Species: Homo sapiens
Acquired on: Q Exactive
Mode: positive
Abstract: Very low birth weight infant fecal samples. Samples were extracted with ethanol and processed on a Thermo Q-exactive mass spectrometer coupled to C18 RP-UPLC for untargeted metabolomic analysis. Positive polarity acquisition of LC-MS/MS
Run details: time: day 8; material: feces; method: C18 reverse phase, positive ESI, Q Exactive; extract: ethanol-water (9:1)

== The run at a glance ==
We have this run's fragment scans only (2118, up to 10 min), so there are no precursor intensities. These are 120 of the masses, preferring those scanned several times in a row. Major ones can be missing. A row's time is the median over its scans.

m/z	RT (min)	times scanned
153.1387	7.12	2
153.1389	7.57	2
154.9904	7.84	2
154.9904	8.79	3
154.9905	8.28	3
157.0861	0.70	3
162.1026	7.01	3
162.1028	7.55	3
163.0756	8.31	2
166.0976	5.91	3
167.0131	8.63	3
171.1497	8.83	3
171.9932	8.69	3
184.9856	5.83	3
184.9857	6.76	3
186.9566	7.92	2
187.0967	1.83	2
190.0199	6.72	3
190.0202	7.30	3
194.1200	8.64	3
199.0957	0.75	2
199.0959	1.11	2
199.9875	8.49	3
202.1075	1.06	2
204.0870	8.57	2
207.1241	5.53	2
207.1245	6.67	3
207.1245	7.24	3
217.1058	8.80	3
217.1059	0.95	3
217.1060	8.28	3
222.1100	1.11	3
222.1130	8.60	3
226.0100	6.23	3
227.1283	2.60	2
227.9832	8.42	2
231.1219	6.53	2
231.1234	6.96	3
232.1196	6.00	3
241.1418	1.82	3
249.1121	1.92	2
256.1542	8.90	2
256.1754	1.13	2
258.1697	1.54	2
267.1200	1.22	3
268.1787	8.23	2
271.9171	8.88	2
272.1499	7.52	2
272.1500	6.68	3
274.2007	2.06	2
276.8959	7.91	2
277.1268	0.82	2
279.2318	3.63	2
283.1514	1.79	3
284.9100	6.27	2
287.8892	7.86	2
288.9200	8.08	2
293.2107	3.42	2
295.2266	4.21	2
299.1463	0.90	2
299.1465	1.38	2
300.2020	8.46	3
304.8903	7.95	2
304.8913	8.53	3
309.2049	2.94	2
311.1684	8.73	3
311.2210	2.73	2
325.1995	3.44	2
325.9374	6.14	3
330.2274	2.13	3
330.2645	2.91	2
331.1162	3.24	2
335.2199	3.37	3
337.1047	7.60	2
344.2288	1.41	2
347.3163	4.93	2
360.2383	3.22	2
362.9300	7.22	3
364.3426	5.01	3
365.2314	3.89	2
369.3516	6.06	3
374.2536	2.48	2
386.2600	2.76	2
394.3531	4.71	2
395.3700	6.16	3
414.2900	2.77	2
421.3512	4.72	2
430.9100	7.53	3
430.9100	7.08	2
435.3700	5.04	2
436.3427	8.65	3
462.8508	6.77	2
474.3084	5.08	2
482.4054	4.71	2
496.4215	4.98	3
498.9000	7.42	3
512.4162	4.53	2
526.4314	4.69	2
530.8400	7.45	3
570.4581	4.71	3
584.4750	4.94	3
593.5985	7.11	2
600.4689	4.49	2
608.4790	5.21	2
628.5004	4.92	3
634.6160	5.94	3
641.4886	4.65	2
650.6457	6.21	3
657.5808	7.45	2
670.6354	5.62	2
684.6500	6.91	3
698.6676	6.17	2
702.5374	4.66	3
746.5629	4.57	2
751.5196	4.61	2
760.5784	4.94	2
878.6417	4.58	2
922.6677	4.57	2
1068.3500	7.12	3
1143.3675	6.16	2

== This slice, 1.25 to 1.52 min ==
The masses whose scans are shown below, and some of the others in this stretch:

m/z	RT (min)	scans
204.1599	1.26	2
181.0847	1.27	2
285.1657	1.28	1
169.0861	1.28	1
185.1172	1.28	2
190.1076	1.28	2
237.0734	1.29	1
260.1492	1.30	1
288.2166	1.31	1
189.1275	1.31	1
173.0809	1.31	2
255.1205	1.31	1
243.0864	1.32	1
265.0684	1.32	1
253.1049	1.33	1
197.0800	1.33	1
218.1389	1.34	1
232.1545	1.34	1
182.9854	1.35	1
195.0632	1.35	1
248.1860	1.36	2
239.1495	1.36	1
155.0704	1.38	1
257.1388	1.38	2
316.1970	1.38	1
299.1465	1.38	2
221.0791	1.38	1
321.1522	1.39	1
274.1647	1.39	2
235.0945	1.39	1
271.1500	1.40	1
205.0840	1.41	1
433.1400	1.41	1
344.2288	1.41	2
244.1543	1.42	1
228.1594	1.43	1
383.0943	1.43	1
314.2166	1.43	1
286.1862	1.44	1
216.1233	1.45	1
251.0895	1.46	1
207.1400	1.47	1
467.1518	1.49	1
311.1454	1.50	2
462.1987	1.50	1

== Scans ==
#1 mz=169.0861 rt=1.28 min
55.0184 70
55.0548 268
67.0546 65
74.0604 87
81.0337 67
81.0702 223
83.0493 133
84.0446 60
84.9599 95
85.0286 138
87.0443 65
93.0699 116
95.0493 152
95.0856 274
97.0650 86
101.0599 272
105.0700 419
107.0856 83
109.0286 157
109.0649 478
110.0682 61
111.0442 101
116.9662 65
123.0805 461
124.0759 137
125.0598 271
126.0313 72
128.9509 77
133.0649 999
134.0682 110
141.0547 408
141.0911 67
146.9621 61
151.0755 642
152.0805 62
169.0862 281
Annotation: Ion formula C9H13O3+; adduct and structure open.
Annotated peaks:
- 169.0862 = C9H13O3+ precursor
- 151.0755 = C9H11O2+ loss of H2O
- 141.0911 = C8H13O2+ loss of CO
- 141.0547 = C7H9O3+ loss of C2H4
- 133.0649 = C9H9O+ loss of 2 H2O
- 125.0598 = C7H9O2+ loss of C2H4O
- 123.0805 = C8H11O+ loss of CH2O2
- 111.0442 = C6H7O2+ loss of C3H6O
- 109.0649 = C7H9O+ loss of C2H4O2
- 109.0286 = C6H5O2+ loss of C3H8O
- 107.0856 = C8H11+ loss of CH2O3
- 105.0700 = C8H9+ loss of CH2O2 + H2O
- 101.0599 = C5H9O2+ loss of C4H4O
- 97.0650 = C6H9O+ loss of C3H4O2
- 95.0856 = C7H11+ loss of C2H2O3
- 95.0493 = C6H7O+ loss of C3H6O2
- 93.0699 = C7H9+ loss of C2H4O3
- 87.0443 = C4H7O2+ loss of C5H6O
- 85.0286 = C4H5O2+ loss of C5H8O
- 83.0493 = C5H7O+ loss of C4H6O2
- 81.0702 = C6H9+ loss of C3H4O3
- 81.0337 = C5H5O+ loss of C4H8O2
- 67.0546 = C5H7+ loss of C4H6O3
- 55.0548 = C4H7+ loss of C5H6O3
- 55.0184 = C3H3O+ loss of C6H10O2

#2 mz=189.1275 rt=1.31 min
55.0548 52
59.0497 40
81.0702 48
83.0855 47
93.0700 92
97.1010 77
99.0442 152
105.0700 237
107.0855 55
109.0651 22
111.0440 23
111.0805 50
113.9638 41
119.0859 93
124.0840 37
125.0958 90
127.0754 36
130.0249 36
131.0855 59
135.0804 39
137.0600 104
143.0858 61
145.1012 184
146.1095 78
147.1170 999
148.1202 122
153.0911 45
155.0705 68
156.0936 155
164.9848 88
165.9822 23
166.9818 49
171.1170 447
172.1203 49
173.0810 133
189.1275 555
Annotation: Ion formula C13H17O+; adduct and structure open.
Annotated peaks:
- 189.1275 = C13H17O+ precursor
- 171.1170 = C13H15+ loss of H2O
- 156.0936 = C12H12+•
- 147.1170 = C11H15+ loss of C2H2O
- 145.1012 = C11H13+ loss of C2H4O
- 143.0858 = C11H11+ loss of C2H6O
- 131.0855 = C10H11+ loss of C3H6O
- 125.0958 = C8H13O+ loss of C5H4
- 119.0859 = C9H11+ loss of C4H6O
- 111.0805 = C7H11O+ loss of C6H6
- 107.0855 = C8H11+ loss of C5H6O
- 105.0700 = C8H9+ loss of C5H8O
- 97.1010 = C7H13+ loss of C6H4O
- 93.0700 = C7H9+ loss of C6H8O
- 83.0855 = C6H11+ loss of C7H6O
- 81.0702 = C6H9+ loss of C7H8O
- 55.0548 = C4H7+ loss of C9H10O

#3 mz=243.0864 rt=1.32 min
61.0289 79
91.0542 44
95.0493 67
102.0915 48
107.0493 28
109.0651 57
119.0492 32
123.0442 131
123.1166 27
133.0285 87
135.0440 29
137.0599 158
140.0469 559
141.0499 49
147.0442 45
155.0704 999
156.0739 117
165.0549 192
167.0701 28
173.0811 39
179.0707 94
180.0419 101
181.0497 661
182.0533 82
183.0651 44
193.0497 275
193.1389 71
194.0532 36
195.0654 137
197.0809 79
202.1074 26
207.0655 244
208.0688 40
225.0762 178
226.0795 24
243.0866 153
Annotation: Likely formula C11H14O6 ([M+H]+, ion C11H15O6+). Likely class: Organooxygen compounds.
Annotated peaks:
- 243.0866 = C11H15O6+ precursor
- 225.0762 = C11H13O5+ loss of H2O
- 207.0655 = C11H11O4+ loss of 2 H2O
- 197.0809 = C10H13O4+ loss of CH2O2
- 195.0654 = C10H11O4+ loss of CH4O2
- 193.0497 = C10H9O4+
- 183.0651 = C9H11O4+ loss of C2H4O2
- 181.0497 = C9H9O4+ loss of C2H6O2
- 180.0419 = C9H8O4+•
- 179.0707 = C10H11O3+ loss of CH2O2 + H2O
- 165.0549 = C9H9O3+ loss of C2H6O3
- 155.0704 = C8H11O3+ loss of C3H4O3
- 147.0442 = C9H7O2+
- 140.0469 = C7H8O3+•
- 137.0599 = C8H9O2+ loss of C3H6O4
- 133.0285 = C8H5O2+
- 123.0442 = C7H7O2+ loss of C4H8O4
- 109.0651 = C7H9O+ loss of C4H6O5
- 95.0493 = C6H7O+ loss of C5H8O5
- 91.0542 = C7H7+ loss of C4H8O6
- 61.0289 = C2H5O2+ loss of C9H10O4
Possible structures for C11H14O6 [M+H]+ (probability):
- 2,3-dihydroxy-1-(4-hydroxy-3,5-dimethoxyphenyl)propan-1-one, COc1cc(C(=O)C(O)CO)cc(OC)c1O (48%)
- methyl 2-hydroxy-2-(4-hydroxy-3,5-dimethoxyphenyl)acetate, COC(=O)C(O)c1cc(OC)c(O)c(OC)c1 (4%)
- other (48%)

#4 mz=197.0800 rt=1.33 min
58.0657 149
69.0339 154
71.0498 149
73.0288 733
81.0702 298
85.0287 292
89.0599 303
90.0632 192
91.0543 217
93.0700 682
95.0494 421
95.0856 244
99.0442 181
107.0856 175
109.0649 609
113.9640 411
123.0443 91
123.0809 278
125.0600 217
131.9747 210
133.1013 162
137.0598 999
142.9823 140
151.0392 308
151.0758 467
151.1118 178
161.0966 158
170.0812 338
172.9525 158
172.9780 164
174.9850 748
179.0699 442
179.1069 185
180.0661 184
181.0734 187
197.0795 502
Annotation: Ion formula C10H13O4+; adduct and structure open.
Annotated peaks:
- 197.0795 = C10H13O4+ precursor
- 179.0699 = C10H11O3+ loss of H2O
- 151.0758 = C9H11O2+ loss of CH2O2
- 151.0392 = C8H7O3+ loss of C2H6O
- 137.0598 = C8H9O2+ loss of C2H4O2
- 125.0600 = C7H9O2+ loss of C3H4O2
- 123.0809 = C8H11O+ loss of C2H2O3
- 123.0443 = C7H7O2+ loss of C3H6O2
- 109.0649 = C7H9O+ loss of C3H4O3
- 107.0856 = C8H11+ loss of C2H2O4
- 99.0442 = C5H7O2+ loss of C5H6O2
- 95.0856 = C7H11+ loss of C3H2O4
- 95.0494 = C6H7O+ loss of C4H6O3
- 93.0700 = C7H9+ loss of C3H4O4
- 91.0543 = C7H7+ loss of C3H6O4
- 89.0599 = C4H9O2+ loss of C6H4O2
- 85.0287 = C4H5O2+ loss of C6H8O2
- 81.0702 = C6H9+ loss of C4H4O4
- 73.0288 = C3H5O2+ loss of C7H8O2
- 71.0498 = C4H7O+ loss of C6H6O3
- 69.0339 = C4H5O+ loss of C6H8O3
Possible structures for C10H12O4 [M+H]+ (probability):
- Cantharidin, CC12C(=O)OC(=O)C1(C)C1CCC2O1 (22%)
- 4Hydroxy3MEthoxyPhenylPropionic acid, COc1cc(CCC(=O)O)ccc1O (6%)
- Furanone A, CCCC1=C(C=CC(=O)O)C(=O)CO1 (3%)
- COc1ccc(CCC(=O)O)cc1O (3%)
- other (66%)

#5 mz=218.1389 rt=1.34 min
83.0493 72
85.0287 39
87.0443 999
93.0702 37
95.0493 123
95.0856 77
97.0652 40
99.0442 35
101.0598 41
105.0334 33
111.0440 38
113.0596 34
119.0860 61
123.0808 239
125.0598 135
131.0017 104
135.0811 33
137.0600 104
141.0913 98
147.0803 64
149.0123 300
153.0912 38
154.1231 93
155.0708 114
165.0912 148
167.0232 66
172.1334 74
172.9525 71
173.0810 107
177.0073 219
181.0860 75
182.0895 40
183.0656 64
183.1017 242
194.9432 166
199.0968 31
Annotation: Likely formula C10H16O4 ([M+NH4]+, ion C10H20NO4+).
Annotated peaks:
- 183.1017 = C10H15O3+ loss of H2O + NH3
- 173.0810 = C8H13O4+ loss of C2H7N
- 172.1334 = C9H18NO2+ loss of CH2O2
- 165.0912 = C10H13O2+ loss of 2 H2O + NH3
- 155.0708 = C8H11O3+
- 154.1231 = C9H16NO+ loss of CH2O2 + H2O
- 147.0803 = C10H11O+
- 141.0913 = C8H13O2+ loss of C2H7NO2
- 137.0600 = C8H9O2+
- 125.0598 = C7H9O2+
- 123.0808 = C8H11O+
- 119.0860 = C9H11+
- 101.0598 = C5H9O2+ loss of C5H11NO2
- 95.0856 = C7H11+ loss of C3H9NO4
- 95.0493 = C6H7O+
- 87.0443 = C4H7O2+ loss of C6H13NO2
- 83.0493 = C5H7O+ loss of C5H13NO3

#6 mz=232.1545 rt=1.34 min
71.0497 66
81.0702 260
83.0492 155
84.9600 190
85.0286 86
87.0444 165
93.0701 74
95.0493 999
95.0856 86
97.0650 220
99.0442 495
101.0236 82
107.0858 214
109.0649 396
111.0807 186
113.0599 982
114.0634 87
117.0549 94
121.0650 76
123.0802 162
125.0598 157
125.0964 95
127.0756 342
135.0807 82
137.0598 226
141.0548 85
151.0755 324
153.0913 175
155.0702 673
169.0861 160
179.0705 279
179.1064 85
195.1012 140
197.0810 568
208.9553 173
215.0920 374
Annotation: Likely formula C11H18O4 ([M+NH4]+, ion C11H22NO4+).
Annotated peaks:
- 179.1064 = C11H15O2+ loss of 2 H2O + NH3
- 169.0861 = C9H13O3+
- 155.0702 = C8H11O3+
- 153.0913 = C9H13O2+
- 151.0755 = C9H11O2+
- 137.0598 = C8H9O2+
- 135.0807 = C9H11O+
- 127.0756 = C7H11O2+ loss of C4H11NO2
- 125.0964 = C8H13O+ loss of C3H9NO3
- 125.0598 = C7H9O2+
- 123.0802 = C8H11O+
- 121.0650 = C8H9O+
- 117.0549 = C5H9O3+ loss of C6H13NO
- 113.0599 = C6H9O2+ loss of C5H13NO2
- 111.0807 = C7H11O+ loss of C4H11NO3
- 109.0649 = C7H9O+
- 107.0858 = C8H11+
- 101.0236 = C4H5O3+ loss of C7H17NO
- 99.0442 = C5H7O2+ loss of C6H15NO2
- 97.0650 = C6H9O+ loss of C5H13NO3
- 95.0856 = C7H11+ loss of C4H11NO4
- 95.0493 = C6H7O+
- 93.0701 = C7H9+
- 87.0444 = C4H7O2+ loss of C7H15NO2
- 85.0286 = C4H5O2+ loss of C7H17NO2
- 83.0492 = C5H7O+ loss of C6H15NO3
- 81.0702 = C6H9+ loss of C5H13NO4
- 71.0497 = C4H7O+ loss of C7H15NO3

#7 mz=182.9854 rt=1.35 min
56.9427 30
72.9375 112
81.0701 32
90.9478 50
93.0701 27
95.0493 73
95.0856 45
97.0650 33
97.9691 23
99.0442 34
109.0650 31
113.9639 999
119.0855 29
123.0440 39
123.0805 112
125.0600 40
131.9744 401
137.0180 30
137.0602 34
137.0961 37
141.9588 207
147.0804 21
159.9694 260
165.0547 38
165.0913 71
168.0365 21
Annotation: Likely iron adduct ion: FeC5H7N2O2+. A better scan would help confirm this.

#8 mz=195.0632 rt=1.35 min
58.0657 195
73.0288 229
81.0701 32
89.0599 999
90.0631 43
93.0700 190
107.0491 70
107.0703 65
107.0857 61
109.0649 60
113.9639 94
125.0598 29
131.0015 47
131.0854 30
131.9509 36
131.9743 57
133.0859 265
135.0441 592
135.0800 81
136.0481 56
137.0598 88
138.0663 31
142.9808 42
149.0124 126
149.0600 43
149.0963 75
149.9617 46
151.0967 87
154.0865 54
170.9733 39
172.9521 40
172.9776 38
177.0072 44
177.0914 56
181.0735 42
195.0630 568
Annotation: Best ion formula, uncertain: C8H12NaO4+.
Annotated peaks:
- 195.0630 = C8H12NaO4+ precursor
- 137.0598 = C8H9O2+
- 135.0441 = C8H7O2+
- 109.0649 = C7H9O+ loss of CH3NaO3
- 107.0703 = C4H11O3+ loss of C4HNaO
- 107.0491 = C7H7O+
- 93.0700 = C7H9+ loss of CH3NaO4
- 89.0599 = C4H9O2+ loss of C4H3NaO2
- 73.0288 = C3H5O2+ loss of C5H7NaO2

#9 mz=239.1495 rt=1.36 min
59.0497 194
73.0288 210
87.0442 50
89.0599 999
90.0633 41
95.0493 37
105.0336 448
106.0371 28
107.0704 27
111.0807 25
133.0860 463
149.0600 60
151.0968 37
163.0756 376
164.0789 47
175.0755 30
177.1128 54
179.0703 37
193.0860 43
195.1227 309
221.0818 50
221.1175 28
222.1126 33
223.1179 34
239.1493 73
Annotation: [M+H]+ of C10H22O6; probably pentaethylene glycol, OCCOCCOCCOCCOCCO or a near isomer.
Annotated peaks:
- 239.1493 = C10H23O6+ precursor
- 195.1227 = C8H19O5+ loss of C2H4O
- 177.1128 = C8H17O4+ loss of C2H6O2
- 133.0860 = C6H13O3+ loss of C4H10O3
- 105.0336 = C7H5O+
- 89.0599 = C4H9O2+ loss of C6H14O4
- 87.0442 = C4H7O2+
- 73.0288 = C3H5O2+
- 59.0497 = C3H7O+ loss of C7H16O5
Possible structures for C10H22O6 [M+H]+ (probability):
- pentaethylene glycol, OCCOCCOCCOCCOCCO (45%)
- other (55%)

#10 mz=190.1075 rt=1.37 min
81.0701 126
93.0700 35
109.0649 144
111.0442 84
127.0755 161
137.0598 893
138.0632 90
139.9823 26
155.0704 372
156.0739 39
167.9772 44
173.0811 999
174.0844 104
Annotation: Ion formula C8H16NO4+; adduct and structure open.
Annotated peaks:
- 173.0811 = C8H13O4+ loss of NH3
- 155.0704 = C8H11O3+ loss of H2O + NH3
- 137.0598 = C8H9O2+ loss of 2 H2O + NH3
- 127.0755 = C7H11O2+ loss of CH5NO2
- 111.0442 = C6H7O2+
- 109.0649 = C7H9O+
- 81.0701 = C6H9+ loss of C2H7NO4

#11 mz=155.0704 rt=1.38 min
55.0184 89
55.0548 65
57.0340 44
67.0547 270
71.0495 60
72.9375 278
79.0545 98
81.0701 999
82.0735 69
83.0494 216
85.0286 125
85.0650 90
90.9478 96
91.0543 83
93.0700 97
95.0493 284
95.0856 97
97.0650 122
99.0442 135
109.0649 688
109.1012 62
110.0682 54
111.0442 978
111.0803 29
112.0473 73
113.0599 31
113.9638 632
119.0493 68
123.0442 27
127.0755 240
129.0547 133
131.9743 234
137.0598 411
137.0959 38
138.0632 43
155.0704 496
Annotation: Ion formula C8H11O3+; adduct and structure open.
Annotated peaks:
- 155.0704 = C8H11O3+ precursor
- 137.0598 = C8H9O2+ loss of H2O
- 129.0547 = C6H9O3+ loss of C2H2
- 127.0755 = C7H11O2+ loss of CO
- 119.0493 = C8H7O+ loss of 2 H2O
- 111.0442 = C6H7O2+ loss of C2H4O
- 109.0649 = C7H9O+ loss of CH2O2
- 99.0442 = C5H7O2+ loss of C3H4O
- 97.0650 = C6H9O+ loss of C2H2O2
- 95.0493 = C6H7O+ loss of C2H4O2
- 93.0700 = C7H9+ loss of CH2O3
- 91.0543 = C7H7+ loss of CH2O2 + H2O
- 85.0650 = C5H9O+ loss of C3H2O2
- 85.0286 = C4H5O2+ loss of C4H6O
- 83.0494 = C5H7O+ loss of C3H4O2
- 81.0701 = C6H9+ loss of C2H2O3
- 79.0545 = C6H7+ loss of C2H4O3
- 71.0495 = C4H7O+ loss of C4H4O2
- 67.0547 = C5H7+ loss of C3H4O3
- 57.0340 = C3H5O+ loss of C5H6O2
- 55.0548 = C4H7+ loss of C4H4O3
- 55.0184 = C3H3O+ loss of C5H8O2

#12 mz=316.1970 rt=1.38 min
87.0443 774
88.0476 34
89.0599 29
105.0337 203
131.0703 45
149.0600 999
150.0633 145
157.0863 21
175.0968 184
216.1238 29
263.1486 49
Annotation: Small ions: 87.0443 C4H7O2+.

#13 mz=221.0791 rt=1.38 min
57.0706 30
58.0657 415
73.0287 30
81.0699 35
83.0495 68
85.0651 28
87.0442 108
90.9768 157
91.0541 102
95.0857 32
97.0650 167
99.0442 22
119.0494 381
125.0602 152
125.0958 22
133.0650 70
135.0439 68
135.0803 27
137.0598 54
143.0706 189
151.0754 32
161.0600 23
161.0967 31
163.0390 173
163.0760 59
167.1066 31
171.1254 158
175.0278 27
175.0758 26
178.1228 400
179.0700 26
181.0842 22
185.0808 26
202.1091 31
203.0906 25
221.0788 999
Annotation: Likely formula C10H14O4 ([M+Na]+, ion C10H14NaO4+).
Annotated peaks:
- 221.0788 = C10H14NaO4+ precursor
- 185.0808 = C9H13O4+ loss of CHNa
- 179.0700 = C10H11O3+
- 163.0760 = C10H11O2+
- 161.0600 = C10H9O2+
- 151.0754 = C9H11O2+ loss of CH3NaO2
- 143.0706 = C7H11O3+ loss of C3H3NaO
- 137.0598 = C8H9O2+ loss of C2H5NaO2
- 135.0803 = C9H11O+ loss of CH3NaO3
- 135.0439 = C8H7O2+
- 133.0650 = C9H9O+
- 125.0958 = C8H13O+ loss of C2HNaO3
- 125.0602 = C7H9O2+ loss of C3H5NaO2
- 119.0494 = C8H7O+
- 99.0442 = C5H7O2+ loss of C5H7NaO2
- 97.0650 = C6H9O+ loss of C4H5NaO3
- 95.0857 = C7H11+ loss of C3H3NaO4
- 91.0541 = C7H7+ loss of C3H7NaO4
- 87.0442 = C4H7O2+ loss of C6H7NaO2
- 85.0651 = C5H9O+ loss of C5H5NaO3
- 83.0495 = C5H7O+ loss of C5H7NaO3
- 81.0699 = C6H9+ loss of C4H5NaO4
- 73.0287 = C3H5O2+ loss of C7H9NaO2
- 57.0706 = C4H9+ loss of C6H5NaO4
Possible structures for C10H14O4 [M+Na]+ (probability):
- Guaifenesin, COc1ccccc1OCC(O)CO (17%)
- other (83%)

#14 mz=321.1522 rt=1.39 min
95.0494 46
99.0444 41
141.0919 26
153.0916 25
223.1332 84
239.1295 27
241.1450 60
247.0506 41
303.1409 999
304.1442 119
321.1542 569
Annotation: Precursor loses H2O to 303.1409. Formula candidates: C18H25O3S+ 0.38.

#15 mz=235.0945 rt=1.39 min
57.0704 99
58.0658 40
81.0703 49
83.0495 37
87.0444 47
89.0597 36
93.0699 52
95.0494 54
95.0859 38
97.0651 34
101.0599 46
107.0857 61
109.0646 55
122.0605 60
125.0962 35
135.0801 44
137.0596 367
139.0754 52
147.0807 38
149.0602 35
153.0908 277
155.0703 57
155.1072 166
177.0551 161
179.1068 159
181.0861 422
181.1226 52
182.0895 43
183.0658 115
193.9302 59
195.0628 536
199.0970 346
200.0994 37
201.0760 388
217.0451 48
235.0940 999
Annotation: Likely formula C11H16O4 ([M+Na]+, ion C11H16NaO4+). A better scan would help confirm this.
Annotated peaks:
- 235.0940 = C11H16NaO4+ precursor
- 199.0970 = C10H15O4+ loss of CHNa
- 195.0628 = C8H12NaO4+ loss of C3H4
- 183.0658 = C9H11O4+ loss of C2H5Na
- 181.0861 = C10H13O3+ loss of CH3NaO
- 155.1072 = C9H15O2+ loss of C2HNaO2
- 155.0703 = C8H11O3+ loss of C3H5NaO
- 153.0908 = C9H13O2+ loss of C2H3NaO2
- 149.0602 = C9H9O2+
- 147.0807 = C10H11O+
- 139.0754 = C8H11O2+ loss of C3H5NaO2
- 137.0596 = C8H9O2+ loss of C3H7NaO2
- 135.0801 = C9H11O+ loss of C2H5NaO3
- 125.0962 = C8H13O+ loss of C3H3NaO3
- 109.0646 = C7H9O+ loss of C4H7NaO3
- 107.0857 = C8H11+ loss of C3H5NaO4
- 101.0599 = C5H9O2+ loss of C6H7NaO2
- 97.0651 = C6H9O+ loss of C5H7NaO3
- 95.0859 = C7H11+ loss of C4H5NaO4
- 95.0494 = C6H7O+ loss of C5H9NaO3
- 93.0699 = C7H9+ loss of C4H7NaO4
- 89.0597 = C4H9O2+ loss of C7H7NaO2
- 87.0444 = C4H7O2+ loss of C7H9NaO2
- 83.0495 = C5H7O+ loss of C6H9NaO3
- 81.0703 = C6H9+ loss of C5H7NaO4
- 57.0704 = C4H9+ loss of C7H7NaO4

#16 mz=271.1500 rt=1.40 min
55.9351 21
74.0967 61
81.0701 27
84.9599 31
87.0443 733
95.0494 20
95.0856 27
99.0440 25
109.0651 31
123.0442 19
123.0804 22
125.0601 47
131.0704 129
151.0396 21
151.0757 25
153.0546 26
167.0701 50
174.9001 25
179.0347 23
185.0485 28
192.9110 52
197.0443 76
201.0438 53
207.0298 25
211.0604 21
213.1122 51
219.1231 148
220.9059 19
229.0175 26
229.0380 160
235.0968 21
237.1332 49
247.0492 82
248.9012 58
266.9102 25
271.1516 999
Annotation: Small ions: 87.0443 C4H7O2+, 74.0967 C4H12N+.

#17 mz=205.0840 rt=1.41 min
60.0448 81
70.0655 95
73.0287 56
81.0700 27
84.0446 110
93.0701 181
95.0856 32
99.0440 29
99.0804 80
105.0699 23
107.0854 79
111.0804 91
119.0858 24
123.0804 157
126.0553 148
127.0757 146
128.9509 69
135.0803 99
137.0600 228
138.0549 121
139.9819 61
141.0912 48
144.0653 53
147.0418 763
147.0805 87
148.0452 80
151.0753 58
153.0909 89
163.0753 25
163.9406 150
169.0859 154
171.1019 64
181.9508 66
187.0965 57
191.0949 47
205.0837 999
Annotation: Small ions: 107.0854 C8H11+, 93.0701 C7H9+, 84.0446 C4H6NO+, 73.0287 C3H5O2+, 70.0655 C4H8N+, 60.0448 C2H6NO+.

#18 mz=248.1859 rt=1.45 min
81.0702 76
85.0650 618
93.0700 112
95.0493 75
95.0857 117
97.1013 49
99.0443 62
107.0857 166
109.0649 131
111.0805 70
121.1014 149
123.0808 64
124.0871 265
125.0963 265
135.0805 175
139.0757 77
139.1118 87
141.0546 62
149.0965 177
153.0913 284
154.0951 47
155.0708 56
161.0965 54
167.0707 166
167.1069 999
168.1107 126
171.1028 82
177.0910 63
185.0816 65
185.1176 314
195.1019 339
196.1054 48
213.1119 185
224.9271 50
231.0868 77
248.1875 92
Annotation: Likely formula C12H22O4 ([M+NH4]+, ion C12H26NO4+).
Annotated peaks:
- 248.1875 = C12H26NO4+ precursor
- 185.1176 = C10H17O3+
- 171.1028 = C9H15O3+
- 167.1069 = C10H15O2+
- 153.0913 = C9H13O2+
- 149.0965 = C10H13O+
- 139.1118 = C9H15O+
- 135.0805 = C9H11O+
- 125.0963 = C8H13O+
- 123.0808 = C8H11O+
- 121.1014 = C9H13+
- 111.0805 = C7H11O+
- 109.0649 = C7H9O+
- 107.0857 = C8H11+
- 99.0443 = C5H7O2+
- 97.1013 = C7H13+ loss of C5H13NO4
- 95.0857 = C7H11+
- 95.0493 = C6H7O+
- 93.0700 = C7H9+
- 85.0650 = C5H9O+ loss of C7H17NO3
- 81.0702 = C6H9+

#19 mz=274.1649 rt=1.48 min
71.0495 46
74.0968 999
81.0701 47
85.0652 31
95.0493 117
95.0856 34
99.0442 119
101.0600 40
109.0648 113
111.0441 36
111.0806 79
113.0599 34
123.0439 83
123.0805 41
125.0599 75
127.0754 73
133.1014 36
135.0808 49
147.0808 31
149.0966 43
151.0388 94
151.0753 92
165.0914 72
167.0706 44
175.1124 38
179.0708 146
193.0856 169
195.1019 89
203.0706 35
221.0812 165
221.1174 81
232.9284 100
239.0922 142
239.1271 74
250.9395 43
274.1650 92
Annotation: Ion formula C13H24NO5+; adduct and structure open.
Annotated peaks:
- 274.1650 = C13H24NO5+ precursor
- 239.1271 = C13H19O4+ loss of H2O + NH3
- 221.1174 = C13H17O3+ loss of 2 H2O + NH3
- 195.1019 = C11H15O3+
- 193.0856 = C11H13O3+
- 179.0708 = C10H11O3+
- 165.0914 = C10H13O2+
- 149.0966 = C10H13O+
- 135.0808 = C9H11O+
- 127.0754 = C7H11O2+ loss of C6H13NO3
- 125.0599 = C7H9O2+ loss of C6H15NO3
- 123.0805 = C8H11O+ loss of C5H13NO4
- 123.0439 = C7H7O2+
- 111.0806 = C7H11O+ loss of C6H13NO4
- 109.0648 = C7H9O+ loss of C6H15NO4
- 101.0600 = C5H9O2+ loss of C8H15NO3
- 99.0442 = C5H7O2+ loss of C8H17NO3
- 95.0493 = C6H7O+ loss of C7H17NO4
- 81.0701 = C6H9+ loss of C7H15NO5
- 71.0495 = C4H7O+

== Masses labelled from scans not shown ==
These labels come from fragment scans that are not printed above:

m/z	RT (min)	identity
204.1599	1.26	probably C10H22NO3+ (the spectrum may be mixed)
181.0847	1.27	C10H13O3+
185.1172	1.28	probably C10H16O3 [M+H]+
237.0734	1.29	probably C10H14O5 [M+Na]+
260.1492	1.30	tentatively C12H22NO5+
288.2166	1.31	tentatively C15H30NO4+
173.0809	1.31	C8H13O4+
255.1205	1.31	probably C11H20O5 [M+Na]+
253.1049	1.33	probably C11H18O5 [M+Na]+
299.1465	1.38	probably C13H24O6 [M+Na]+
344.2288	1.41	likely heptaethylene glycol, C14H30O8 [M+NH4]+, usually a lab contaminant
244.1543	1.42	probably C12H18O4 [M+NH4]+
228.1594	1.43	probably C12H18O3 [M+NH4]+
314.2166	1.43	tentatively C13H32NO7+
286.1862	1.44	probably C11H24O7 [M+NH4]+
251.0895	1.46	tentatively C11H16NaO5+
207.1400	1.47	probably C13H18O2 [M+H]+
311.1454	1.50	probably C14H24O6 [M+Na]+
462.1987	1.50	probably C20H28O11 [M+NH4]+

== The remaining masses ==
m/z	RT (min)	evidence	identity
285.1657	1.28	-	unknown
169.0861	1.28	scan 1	C9H13O3+
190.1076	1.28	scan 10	C8H16NO4+
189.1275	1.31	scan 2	C13H17O+
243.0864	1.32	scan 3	probably C11H14O6 [M+H]+
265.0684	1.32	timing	probably [M+Na]+ of the molecule that gives 243.0864 (C11H14O6)
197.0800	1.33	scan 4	C10H13O4+
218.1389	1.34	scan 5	probably C10H16O4 [M+NH4]+
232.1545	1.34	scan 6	probably C11H18O4 [M+NH4]+
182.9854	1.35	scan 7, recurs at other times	probably an iron adduct ion (perhaps background, or a peak's tail)
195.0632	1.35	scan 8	tentatively C8H12NaO4+
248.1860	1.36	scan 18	probably C12H22O4 [M+NH4]+
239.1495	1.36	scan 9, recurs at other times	likely pentaethylene glycol or an isomer, C10H22O6 [M+H]+, usually a lab contaminant (perhaps background, or a peak's tail)
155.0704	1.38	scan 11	C8H11O3+
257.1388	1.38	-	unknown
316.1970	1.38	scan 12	unknown
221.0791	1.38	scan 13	probably C10H14O4 [M+Na]+
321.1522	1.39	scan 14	unknown
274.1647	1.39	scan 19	C13H24NO5+
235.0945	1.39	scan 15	probably C11H16O4 [M+Na]+
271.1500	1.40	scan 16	unknown
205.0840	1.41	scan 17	unknown
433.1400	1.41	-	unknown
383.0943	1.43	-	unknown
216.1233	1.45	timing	probably [M+NH4]+ of the molecule that gives 221.0791 (C10H14O4)
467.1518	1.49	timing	probably [M+Na]+ of the molecule that gives 462.1987 (C20H28O11)

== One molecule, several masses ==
- At 1.32 min, 2 masses probably come from one molecule, C11H14O6: 243.0864 [M+H]+ and 265.0684 [M+Na]+.
- At 1.38 min, 2 masses probably come from one molecule, C10H14O4: 221.0791 [M+Na]+ and 216.1233 [M+NH4]+.
- At 1.50 min, 2 masses probably come from one molecule, C20H28O11: 462.1987 [M+NH4]+ and 467.1518 [M+Na]+.